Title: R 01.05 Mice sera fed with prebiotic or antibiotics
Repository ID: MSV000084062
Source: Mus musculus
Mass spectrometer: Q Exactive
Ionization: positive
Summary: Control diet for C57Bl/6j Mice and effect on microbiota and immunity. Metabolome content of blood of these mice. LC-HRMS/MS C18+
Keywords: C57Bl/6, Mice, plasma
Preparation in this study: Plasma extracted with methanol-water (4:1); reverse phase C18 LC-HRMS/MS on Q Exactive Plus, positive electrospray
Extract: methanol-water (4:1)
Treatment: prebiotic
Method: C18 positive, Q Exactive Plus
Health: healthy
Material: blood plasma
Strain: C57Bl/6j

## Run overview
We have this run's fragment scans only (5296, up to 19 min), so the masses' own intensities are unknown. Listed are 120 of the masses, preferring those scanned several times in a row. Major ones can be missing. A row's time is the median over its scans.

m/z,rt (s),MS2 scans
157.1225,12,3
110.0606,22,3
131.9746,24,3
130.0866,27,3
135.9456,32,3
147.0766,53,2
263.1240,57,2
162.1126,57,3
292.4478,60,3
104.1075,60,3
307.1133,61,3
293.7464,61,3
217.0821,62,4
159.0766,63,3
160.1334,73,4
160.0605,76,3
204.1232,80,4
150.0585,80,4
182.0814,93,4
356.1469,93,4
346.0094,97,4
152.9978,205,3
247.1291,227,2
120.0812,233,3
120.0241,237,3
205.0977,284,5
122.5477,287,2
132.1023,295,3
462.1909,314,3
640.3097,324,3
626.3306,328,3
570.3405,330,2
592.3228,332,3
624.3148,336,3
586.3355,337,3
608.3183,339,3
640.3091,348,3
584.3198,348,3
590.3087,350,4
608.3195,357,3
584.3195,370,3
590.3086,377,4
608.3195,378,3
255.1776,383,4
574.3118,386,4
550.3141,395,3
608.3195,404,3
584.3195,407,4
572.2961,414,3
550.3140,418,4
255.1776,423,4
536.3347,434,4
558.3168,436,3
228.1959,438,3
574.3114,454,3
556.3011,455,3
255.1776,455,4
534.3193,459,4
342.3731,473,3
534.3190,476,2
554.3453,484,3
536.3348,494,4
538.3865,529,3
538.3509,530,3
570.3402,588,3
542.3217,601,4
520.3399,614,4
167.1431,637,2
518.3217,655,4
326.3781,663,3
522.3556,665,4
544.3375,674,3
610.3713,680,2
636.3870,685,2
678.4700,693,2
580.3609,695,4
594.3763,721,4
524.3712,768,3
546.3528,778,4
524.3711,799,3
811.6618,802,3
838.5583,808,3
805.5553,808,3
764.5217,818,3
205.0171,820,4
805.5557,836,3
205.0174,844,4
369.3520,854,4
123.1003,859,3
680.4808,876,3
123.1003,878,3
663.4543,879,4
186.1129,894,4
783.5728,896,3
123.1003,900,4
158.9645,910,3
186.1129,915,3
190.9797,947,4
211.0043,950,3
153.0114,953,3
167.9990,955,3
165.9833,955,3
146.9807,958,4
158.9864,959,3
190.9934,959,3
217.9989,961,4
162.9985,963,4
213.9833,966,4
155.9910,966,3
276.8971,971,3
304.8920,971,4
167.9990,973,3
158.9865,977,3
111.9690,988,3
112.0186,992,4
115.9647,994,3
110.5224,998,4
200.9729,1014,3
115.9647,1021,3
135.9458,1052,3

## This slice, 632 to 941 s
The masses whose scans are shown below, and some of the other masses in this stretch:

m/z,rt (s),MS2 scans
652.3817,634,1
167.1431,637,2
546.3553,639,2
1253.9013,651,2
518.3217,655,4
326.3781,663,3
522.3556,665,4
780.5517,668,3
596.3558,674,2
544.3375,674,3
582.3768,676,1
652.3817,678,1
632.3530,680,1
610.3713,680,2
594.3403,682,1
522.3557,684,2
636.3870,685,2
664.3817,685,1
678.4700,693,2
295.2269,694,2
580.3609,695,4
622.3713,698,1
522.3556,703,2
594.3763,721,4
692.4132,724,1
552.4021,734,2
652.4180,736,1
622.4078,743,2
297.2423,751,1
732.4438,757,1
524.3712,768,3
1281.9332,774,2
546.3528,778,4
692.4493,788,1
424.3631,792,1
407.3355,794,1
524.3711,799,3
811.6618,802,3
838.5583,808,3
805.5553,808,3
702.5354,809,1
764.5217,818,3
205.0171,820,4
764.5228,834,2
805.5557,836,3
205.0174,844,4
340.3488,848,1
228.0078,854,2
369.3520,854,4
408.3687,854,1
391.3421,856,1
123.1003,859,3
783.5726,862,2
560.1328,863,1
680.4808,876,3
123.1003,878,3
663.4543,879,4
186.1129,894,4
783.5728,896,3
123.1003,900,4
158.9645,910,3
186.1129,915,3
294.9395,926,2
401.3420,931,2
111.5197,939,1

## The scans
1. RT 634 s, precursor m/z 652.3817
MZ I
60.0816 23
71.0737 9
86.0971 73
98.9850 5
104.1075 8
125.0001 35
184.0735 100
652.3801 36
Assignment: Tentative composition C31H59NO11P+.
Peak formulas, by exact mass: m/z 60.0816 C3H10N+ | m/z 86.0971 C5H12N+ | m/z 98.9850 H4O4P+ | m/z 104.1075 C5H14NO+ | m/z 125.0001 C2H6O4P+ | m/z 184.0735 C5H15NO4P+ | m/z 652.3801 precursor

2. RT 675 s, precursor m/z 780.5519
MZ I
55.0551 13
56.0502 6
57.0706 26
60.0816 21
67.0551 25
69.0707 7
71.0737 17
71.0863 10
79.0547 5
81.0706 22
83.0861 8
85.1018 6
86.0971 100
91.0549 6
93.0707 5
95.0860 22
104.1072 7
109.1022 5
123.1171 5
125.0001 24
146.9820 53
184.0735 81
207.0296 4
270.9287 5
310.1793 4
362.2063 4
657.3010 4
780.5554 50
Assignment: Likely the lipid PC 34:2 (C42H80NO8P, [M+Na]+). Another ion of the same compound would help confirm this. Confidence 0.89.
Peak formulas, by exact mass: m/z 55.0551 C4H7+ | m/z 56.0502 C3H6N+ | m/z 57.0706 C4H9+ | m/z 60.0816 C3H10N+ | m/z 67.0551 C5H7+ | m/z 69.0707 C5H9+ | m/z 71.0863 C5H11+ | m/z 79.0547 C6H7+ | m/z 81.0706 C6H9+ | m/z 83.0861 C6H11+ | m/z 85.1018 C6H13+ | m/z 86.0971 C5H12N+ | m/z 91.0549 C7H7+ | m/z 93.0707 C7H9+ | m/z 95.0860 C7H11+ | m/z 104.1072 C5H14NO+ | m/z 109.1022 C8H13+ | m/z 123.1171 C9H15+ | m/z 146.9820 C2H5NaO4P+ | m/z 207.0296 C10H7O5+ | m/z 780.5554 precursor

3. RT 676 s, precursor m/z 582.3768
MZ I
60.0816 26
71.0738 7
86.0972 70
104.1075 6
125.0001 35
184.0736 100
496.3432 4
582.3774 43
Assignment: A weak lead: PC 20:0;O, C28H57NO9P, [M]+. Confidence 0.62.
Peak formulas, by exact mass: m/z 60.0816 C3H10N+ | m/z 86.0972 C5H12N+ | m/z 104.1075 C5H14NO+ | m/z 125.0001 C2H6O4P+ | m/z 184.0736 C5H15NO4P+ | m/z 582.3774 precursor

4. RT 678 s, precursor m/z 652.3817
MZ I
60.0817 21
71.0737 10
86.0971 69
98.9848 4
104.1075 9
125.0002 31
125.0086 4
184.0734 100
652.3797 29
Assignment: Tentative composition C31H59NO11P+.
Peak formulas, by exact mass: m/z 60.0817 C3H10N+ | m/z 86.0971 C5H12N+ | m/z 98.9848 H4O4P+ | m/z 104.1075 C5H14NO+ | m/z 125.0002 C2H6O4P+ | m/z 184.0734 C5H15NO4P+ | m/z 652.3797 precursor

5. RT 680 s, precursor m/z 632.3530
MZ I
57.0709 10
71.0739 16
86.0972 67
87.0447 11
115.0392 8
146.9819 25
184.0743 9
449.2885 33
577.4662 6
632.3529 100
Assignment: Likely the lipid PC 21:1;O2 (C29H56NO10P, [M+Na]+). Confidence 0.81.
Peak formulas, by exact mass: m/z 57.0709 C4H9+ | m/z 86.0972 C5H12N+ | m/z 87.0447 C4H7O2+ | m/z 115.0392 C5H7O3+ | m/z 146.9819 C2H5NaO4P+ | m/z 449.2885 C24H42NaO6+ | m/z 632.3529 precursor

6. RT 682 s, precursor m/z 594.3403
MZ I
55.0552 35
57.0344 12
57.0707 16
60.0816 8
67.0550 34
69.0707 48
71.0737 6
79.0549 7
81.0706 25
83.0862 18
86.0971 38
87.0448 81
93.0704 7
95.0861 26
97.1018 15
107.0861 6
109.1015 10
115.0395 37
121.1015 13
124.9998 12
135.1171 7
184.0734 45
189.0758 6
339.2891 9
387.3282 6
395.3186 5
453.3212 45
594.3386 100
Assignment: Formula candidates: C28H53NO10P+, score 0.54; C33H49NNaO7+, score 0.19. The first would be C28H52NO10P as [M+H]+. If C28H53NO10P+: fragment formulas: 453.3212 C26H45O6+, 395.3186 C24H43O4+, 387.3282 C26H43O2+, 189.0758 C8H13O5+, 184.0734 C5H15NO4P+, 135.1171 C10H15+, 124.9998 C2H6O4P+, 121.1015 C9H13+, 115.0395 C5H7O3+, 109.1015 C8H13+, 107.0861 C8H11+, 97.1018 C7H13+, 95.0861 C7H11+, 93.0704 C7H9+, 87.0448 C4H7O2+, 86.0971 C5H12N+, 83.0862 C6H11+, 81.0706 C6H9+, 79.0549 C6H7+, 69.0707 C5H9+, 67.0550 C5H7+, 60.0816 C3H10N+, 57.0707 C4H9+, 57.0344 C3H5O+, 55.0552 C4H7+.

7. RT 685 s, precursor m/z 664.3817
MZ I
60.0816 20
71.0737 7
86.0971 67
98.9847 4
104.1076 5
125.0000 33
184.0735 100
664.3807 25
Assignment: Likely the lipid PC 24:3;O3 (C32H58NO11P, [M+H]+). Confidence 0.75.
Peak formulas, by exact mass: m/z 60.0816 C3H10N+ | m/z 86.0971 C5H12N+ | m/z 98.9847 H4O4P+ | m/z 104.1076 C5H14NO+ | m/z 125.0000 C2H6O4P+ | m/z 184.0735 C5H15NO4P+ | m/z 664.3807 precursor

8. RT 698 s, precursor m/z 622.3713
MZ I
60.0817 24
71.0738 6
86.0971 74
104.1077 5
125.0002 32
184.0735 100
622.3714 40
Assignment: Composition C30H57NO10P+; not identified further. Confidence 0.97. Likely class: Glycerophospholipids.
Peak formulas, by exact mass: m/z 60.0817 C3H10N+ | m/z 86.0971 C5H12N+ | m/z 104.1077 C5H14NO+ | m/z 125.0002 C2H6O4P+ | m/z 184.0735 C5H15NO4P+ | m/z 622.3714 precursor

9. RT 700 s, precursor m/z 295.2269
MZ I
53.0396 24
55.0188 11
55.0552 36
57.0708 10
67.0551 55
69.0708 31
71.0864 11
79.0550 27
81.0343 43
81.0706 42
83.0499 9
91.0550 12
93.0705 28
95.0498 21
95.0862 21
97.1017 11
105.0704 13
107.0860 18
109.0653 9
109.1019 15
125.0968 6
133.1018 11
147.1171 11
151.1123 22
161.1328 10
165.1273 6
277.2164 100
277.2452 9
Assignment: Composition C18H31O3+; not identified further. Confidence 1.00.
Peak formulas, by exact mass: m/z 53.0396 C4H5+ | m/z 55.0188 C3H3O+ | m/z 55.0552 C4H7+ | m/z 57.0708 C4H9+ | m/z 67.0551 C5H7+ | m/z 69.0708 C5H9+ | m/z 71.0864 C5H11+ | m/z 79.0550 C6H7+ | m/z 81.0343 C5H5O+ | m/z 81.0706 C6H9+ | m/z 83.0499 C5H7O+ | m/z 91.0550 C7H7+ | m/z 93.0705 C7H9+ | m/z 95.0498 C6H7O+ | m/z 95.0862 C7H11+ | m/z 97.1017 C7H13+ | m/z 105.0704 C8H9+ | m/z 107.0860 C8H11+ | m/z 109.0653 C7H9O+ | m/z 109.1019 C8H13+ | m/z 125.0968 C8H13O+ | m/z 133.1018 C10H13+ | m/z 147.1171 C11H15+ | m/z 151.1123 C10H15O+ | m/z 161.1328 C12H17+ | m/z 165.1273 C11H17O+ | m/z 277.2164 C18H29O2+ (loss of H2O)

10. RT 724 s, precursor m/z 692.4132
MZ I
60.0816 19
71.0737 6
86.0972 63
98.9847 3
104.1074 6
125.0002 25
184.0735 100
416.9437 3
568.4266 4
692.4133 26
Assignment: Likely formula C34H62NO11P ([M+H]+, ion C34H63NO11P+). Confidence 0.87. Likely class: Glycerophospholipids.
Peak formulas, by exact mass: m/z 60.0816 C3H10N+ | m/z 86.0972 C5H12N+ | m/z 104.1074 C5H14NO+ | m/z 125.0002 C2H6O4P+ | m/z 184.0735 C5H15NO4P+ | m/z 692.4133 precursor

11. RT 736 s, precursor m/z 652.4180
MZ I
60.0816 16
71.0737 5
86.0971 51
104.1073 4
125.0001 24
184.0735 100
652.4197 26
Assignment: Composition C32H63NO10P+; not identified further. Confidence 0.99. Likely class: Glycerophospholipids.
Peak formulas, by exact mass: m/z 60.0816 C3H10N+ | m/z 86.0971 C5H12N+ | m/z 104.1073 C5H14NO+ | m/z 125.0001 C2H6O4P+ | m/z 184.0735 C5H15NO4P+ | m/z 652.4197 precursor

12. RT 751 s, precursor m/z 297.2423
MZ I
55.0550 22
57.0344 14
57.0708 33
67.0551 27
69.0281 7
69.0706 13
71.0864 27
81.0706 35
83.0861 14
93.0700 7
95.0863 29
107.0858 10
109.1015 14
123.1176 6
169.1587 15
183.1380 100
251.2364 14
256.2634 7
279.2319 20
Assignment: Composition C18H33O3+; not identified further. Confidence 1.00.
Peak formulas, by exact mass: m/z 55.0550 C4H7+ | m/z 57.0344 C3H5O+ | m/z 57.0708 C4H9+ | m/z 67.0551 C5H7+ | m/z 69.0706 C5H9+ | m/z 71.0864 C5H11+ | m/z 81.0706 C6H9+ | m/z 83.0861 C6H11+ | m/z 93.0700 C7H9+ | m/z 95.0863 C7H11+ | m/z 107.0858 C8H11+ | m/z 109.1015 C8H13+ | m/z 123.1176 C9H15+ | m/z 169.1587 C11H21O+ | m/z 183.1380 C11H19O2+

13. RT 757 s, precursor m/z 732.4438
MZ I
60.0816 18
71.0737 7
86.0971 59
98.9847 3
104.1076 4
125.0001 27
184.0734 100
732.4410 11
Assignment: Tentative composition C37H67NO11P+. Confidence 0.65.
Peak formulas, by exact mass: m/z 60.0816 C3H10N+ | m/z 86.0971 C5H12N+ | m/z 125.0001 C2H6O4P+ | m/z 184.0734 C5H15NO4P+ | m/z 732.4410 precursor

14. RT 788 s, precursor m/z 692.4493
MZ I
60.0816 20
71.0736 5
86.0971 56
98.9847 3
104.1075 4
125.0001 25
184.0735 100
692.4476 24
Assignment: Tentative composition C35H67NO10P+.
Peak formulas, by exact mass: m/z 60.0816 C3H10N+ | m/z 86.0971 C5H12N+ | m/z 104.1075 C5H14NO+ | m/z 125.0001 C2H6O4P+ | m/z 184.0735 C5H15NO4P+ | m/z 692.4476 precursor

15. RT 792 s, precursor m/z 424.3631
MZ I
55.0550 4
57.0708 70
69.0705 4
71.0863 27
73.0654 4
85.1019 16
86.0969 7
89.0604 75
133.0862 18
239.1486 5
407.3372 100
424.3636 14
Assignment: [M+NH4]+ of C22H46O6; probably Laureth-5, CCCCCCCCCCCCOCCOCCOCCOCCOCCO or a near isomer. Confidence 0.75.
Peak formulas, by exact mass: m/z 57.0708 C4H9+ | m/z 69.0705 C5H9+ | m/z 71.0863 C5H11+ | m/z 73.0654 C4H9O+ | m/z 85.1019 C6H13+ | m/z 407.3372 C22H47O6+ (loss of NH3) | m/z 424.3636 precursor

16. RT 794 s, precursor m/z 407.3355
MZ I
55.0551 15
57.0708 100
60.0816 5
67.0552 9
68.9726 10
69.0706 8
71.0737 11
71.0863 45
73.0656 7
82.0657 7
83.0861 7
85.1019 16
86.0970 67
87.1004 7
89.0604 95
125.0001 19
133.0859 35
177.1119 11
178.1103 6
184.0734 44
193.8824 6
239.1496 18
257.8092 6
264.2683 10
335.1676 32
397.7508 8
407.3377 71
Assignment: Appears at about the same time as scan 15, and together they fit one molecule, C22H46O6, as [M+NH4]+ there and [M+H]+ here. Without that clue: Small ions: 89.0604 C4H9O2+, 86.0970 C5H12N+, 85.1019 C6H13+, 83.0861 C6H11+, 82.0657 C5H8N+, 73.0656 C4H9O+, 71.0863 C5H11+, 69.0706 C5H9+, 67.0552 C5H7+, 60.0816 C3H10N+, 57.0708 C4H9+, 55.0551 C4H7+. Commonly read as 89.0604 (polyethylene glycol unit), though other structures fit.

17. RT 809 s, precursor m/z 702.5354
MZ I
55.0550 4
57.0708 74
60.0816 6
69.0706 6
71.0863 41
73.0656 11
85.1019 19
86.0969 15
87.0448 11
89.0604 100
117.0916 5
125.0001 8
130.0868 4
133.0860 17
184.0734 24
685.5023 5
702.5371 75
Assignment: Likely formula C35H72O12 ([M+NH4]+, ion C35H76NO12+). Confidence 0.92. Likely class: Organooxygen compounds.
Peak formulas, by exact mass: m/z 57.0708 C4H9+ | m/z 69.0706 C5H9+ | m/z 71.0863 C5H11+ | m/z 73.0656 C4H9O+ | m/z 85.1019 C6H13+ | m/z 87.0448 C4H7O2+ | m/z 89.0604 C4H9O2+ | m/z 117.0916 C6H13O2+ | m/z 133.0860 C6H13O3+ | m/z 702.5371 precursor

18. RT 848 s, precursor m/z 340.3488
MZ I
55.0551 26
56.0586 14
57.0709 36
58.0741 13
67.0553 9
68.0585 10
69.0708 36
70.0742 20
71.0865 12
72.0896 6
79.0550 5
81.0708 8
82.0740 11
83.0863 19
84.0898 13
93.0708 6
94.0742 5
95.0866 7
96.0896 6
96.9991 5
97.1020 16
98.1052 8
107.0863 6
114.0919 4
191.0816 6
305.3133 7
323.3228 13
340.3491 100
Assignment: Likely the lipid FA 22:1 amide (C22H43NO, [M+H]+). The selected precursor is its M+2 isotope peak. Confidence 0.88.

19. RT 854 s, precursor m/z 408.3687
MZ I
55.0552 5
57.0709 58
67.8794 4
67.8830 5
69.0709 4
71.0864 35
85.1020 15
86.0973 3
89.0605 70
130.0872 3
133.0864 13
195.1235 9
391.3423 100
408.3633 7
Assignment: [M+NH4]+ of C22H46O5; a weak lead is 2-[2-[2-(2-tetradecoxyethoxy)ethoxy]ethoxy]ethanol, CCCCCCCCCCCCCCOCCOCCOCCOCCO or something close to it. Confidence 0.66. Likely class: Organooxygen compounds.
Peak formulas, by exact mass: m/z 55.0552 C4H7+ | m/z 57.0709 C4H9+ | m/z 69.0709 C5H9+ | m/z 71.0864 C5H11+ | m/z 85.1020 C6H13+ | m/z 195.1235 C8H19O5+ | m/z 391.3423 C22H47O5+ (loss of NH3)

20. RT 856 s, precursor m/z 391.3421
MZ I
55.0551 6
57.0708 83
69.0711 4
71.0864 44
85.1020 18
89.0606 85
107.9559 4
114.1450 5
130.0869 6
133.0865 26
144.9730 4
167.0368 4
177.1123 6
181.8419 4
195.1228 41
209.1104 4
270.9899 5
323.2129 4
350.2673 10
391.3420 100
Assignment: Appears at about the same time as scan 19, and the two masses fit one molecule, C22H46O5, as [M+NH4]+ there and [M+H]+ here. [M+H]+ of C22H46O5; a weak lead is 2-[2-[2-(2-tetradecoxyethoxy)ethoxy]ethoxy]ethanol, CCCCCCCCCCCCCCOCCOCCOCCOCCO or something close to it. Confidence 0.63. Likely class: Organooxygen compounds.
Peak formulas, by exact mass: m/z 55.0551 C4H7+ | m/z 57.0708 C4H9+ | m/z 69.0711 C5H9+ | m/z 71.0864 C5H11+ | m/z 85.1020 C6H13+ | m/z 195.1228 C8H19O5+ | m/z 391.3420 precursor

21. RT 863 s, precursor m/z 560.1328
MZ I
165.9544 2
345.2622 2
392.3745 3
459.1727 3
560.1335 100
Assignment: Tentative composition C25H29Cl2N3NaO6+. Confidence 0.51.

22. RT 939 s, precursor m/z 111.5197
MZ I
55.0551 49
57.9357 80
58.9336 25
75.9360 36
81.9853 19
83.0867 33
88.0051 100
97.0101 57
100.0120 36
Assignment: No confident match or formula.

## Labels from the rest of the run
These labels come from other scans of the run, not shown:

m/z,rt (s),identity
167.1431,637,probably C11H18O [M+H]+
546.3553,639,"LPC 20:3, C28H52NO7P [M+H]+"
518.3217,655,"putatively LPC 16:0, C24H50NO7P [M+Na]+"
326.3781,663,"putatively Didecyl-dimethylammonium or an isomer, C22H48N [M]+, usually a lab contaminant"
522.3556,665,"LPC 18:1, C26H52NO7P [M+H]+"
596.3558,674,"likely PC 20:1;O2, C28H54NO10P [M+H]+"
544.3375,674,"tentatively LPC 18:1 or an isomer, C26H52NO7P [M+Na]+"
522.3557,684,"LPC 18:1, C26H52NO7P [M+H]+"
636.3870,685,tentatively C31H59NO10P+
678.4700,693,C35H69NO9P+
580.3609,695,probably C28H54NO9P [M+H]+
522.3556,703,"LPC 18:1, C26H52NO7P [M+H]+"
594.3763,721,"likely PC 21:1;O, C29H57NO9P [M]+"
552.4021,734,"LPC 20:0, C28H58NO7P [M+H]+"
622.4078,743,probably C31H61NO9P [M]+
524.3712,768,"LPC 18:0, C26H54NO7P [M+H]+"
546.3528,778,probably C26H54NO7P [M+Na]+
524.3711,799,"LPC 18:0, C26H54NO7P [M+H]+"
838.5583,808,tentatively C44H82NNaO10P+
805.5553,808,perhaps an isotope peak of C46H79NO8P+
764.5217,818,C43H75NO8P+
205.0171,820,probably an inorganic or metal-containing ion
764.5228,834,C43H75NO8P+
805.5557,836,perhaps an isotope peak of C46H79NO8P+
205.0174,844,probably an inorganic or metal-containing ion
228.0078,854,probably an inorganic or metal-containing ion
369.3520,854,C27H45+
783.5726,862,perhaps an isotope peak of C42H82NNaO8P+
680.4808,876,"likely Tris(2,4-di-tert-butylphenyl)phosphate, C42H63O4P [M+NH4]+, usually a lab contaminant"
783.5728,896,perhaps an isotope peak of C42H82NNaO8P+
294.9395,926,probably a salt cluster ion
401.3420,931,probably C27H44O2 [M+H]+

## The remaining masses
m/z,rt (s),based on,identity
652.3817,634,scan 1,tentatively C31H59NO11P+
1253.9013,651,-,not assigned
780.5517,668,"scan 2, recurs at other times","likely PC 34:2, C42H80NO8P [M+Na]+ (perhaps background, or a peak's tail)"
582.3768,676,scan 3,"tentatively PC 20:0;O, C28H57NO9P [M]+"
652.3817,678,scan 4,tentatively C31H59NO11P+
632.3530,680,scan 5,"likely PC 21:1;O2, C29H56NO10P [M+Na]+"
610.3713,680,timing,probably [M+H]+ of the molecule that gives 632.3530 (likely PC 21:1;O2)
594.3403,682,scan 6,not assigned
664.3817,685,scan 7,"likely PC 24:3;O3, C32H58NO11P [M+H]+"
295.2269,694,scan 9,C18H31O3+
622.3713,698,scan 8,C30H57NO10P+
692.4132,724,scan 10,probably C34H62NO11P [M+H]+
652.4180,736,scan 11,C32H63NO10P+
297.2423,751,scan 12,C18H33O3+
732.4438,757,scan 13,tentatively C37H67NO11P+
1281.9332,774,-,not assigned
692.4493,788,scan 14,tentatively C35H67NO10P+
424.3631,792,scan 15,"likely Laureth-5 or an isomer, C22H46O6 [M+NH4]+, usually a lab contaminant"
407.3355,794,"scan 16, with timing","probably [M+H]+ of the molecule that gives 424.3631 (likely Laureth-5 or an isomer), usually a lab contaminant"
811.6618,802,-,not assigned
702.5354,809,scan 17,probably C35H72O12 [M+NH4]+
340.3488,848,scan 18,perhaps an isotope peak of C22H44NO+
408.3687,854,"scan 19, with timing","probably [M+NH4]+ of the molecule that gives 391.3421 (C22H46O5), usually a lab contaminant"
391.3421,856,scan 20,"tentatively 2-[2-[2-(2-tetradecoxyethoxy)ethoxy]ethoxy]ethanol or an isomer, C22H46O5 [M+H]+, usually a lab contaminant"
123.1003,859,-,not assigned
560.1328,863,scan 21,tentatively C25H29Cl2N3NaO6+
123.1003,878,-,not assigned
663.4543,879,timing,"probably [M+H]+ of the molecule that gives 680.4808 (likely Tris(2,4-di-tert-butylphenyl)phosphate), usually a lab contaminant"
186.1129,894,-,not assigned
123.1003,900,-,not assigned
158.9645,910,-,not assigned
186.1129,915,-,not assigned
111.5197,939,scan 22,not assigned

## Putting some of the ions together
- At 680 s, 2 masses probably come from one molecule, likely PC 21:1;O2 (C29H56NO10P): 632.3530 [M+Na]+ and 610.3713 [M+H]+.
- At 792 s, 2 masses probably come from one molecule, likely Laureth-5 or an isomer (C22H46O6), usually a lab contaminant: 424.3631 [M+NH4]+ and 407.3355 [M+H]+.
- At 856 s, 2 masses probably come from one molecule, tentatively 2-[2-[2-(2-tetradecoxyethoxy)ethoxy]ethoxy]ethanol or an isomer (C22H46O5), usually a lab contaminant: 391.3421 [M+H]+ and 408.3687 [M+NH4]+.
- At 876 s, 2 masses probably come from one molecule, likely Tris(2,4-di-tert-butylphenyl)phosphate (C42H63O4P), usually a lab contaminant: 680.4808 [M+NH4]+ and 663.4543 [M+H]+.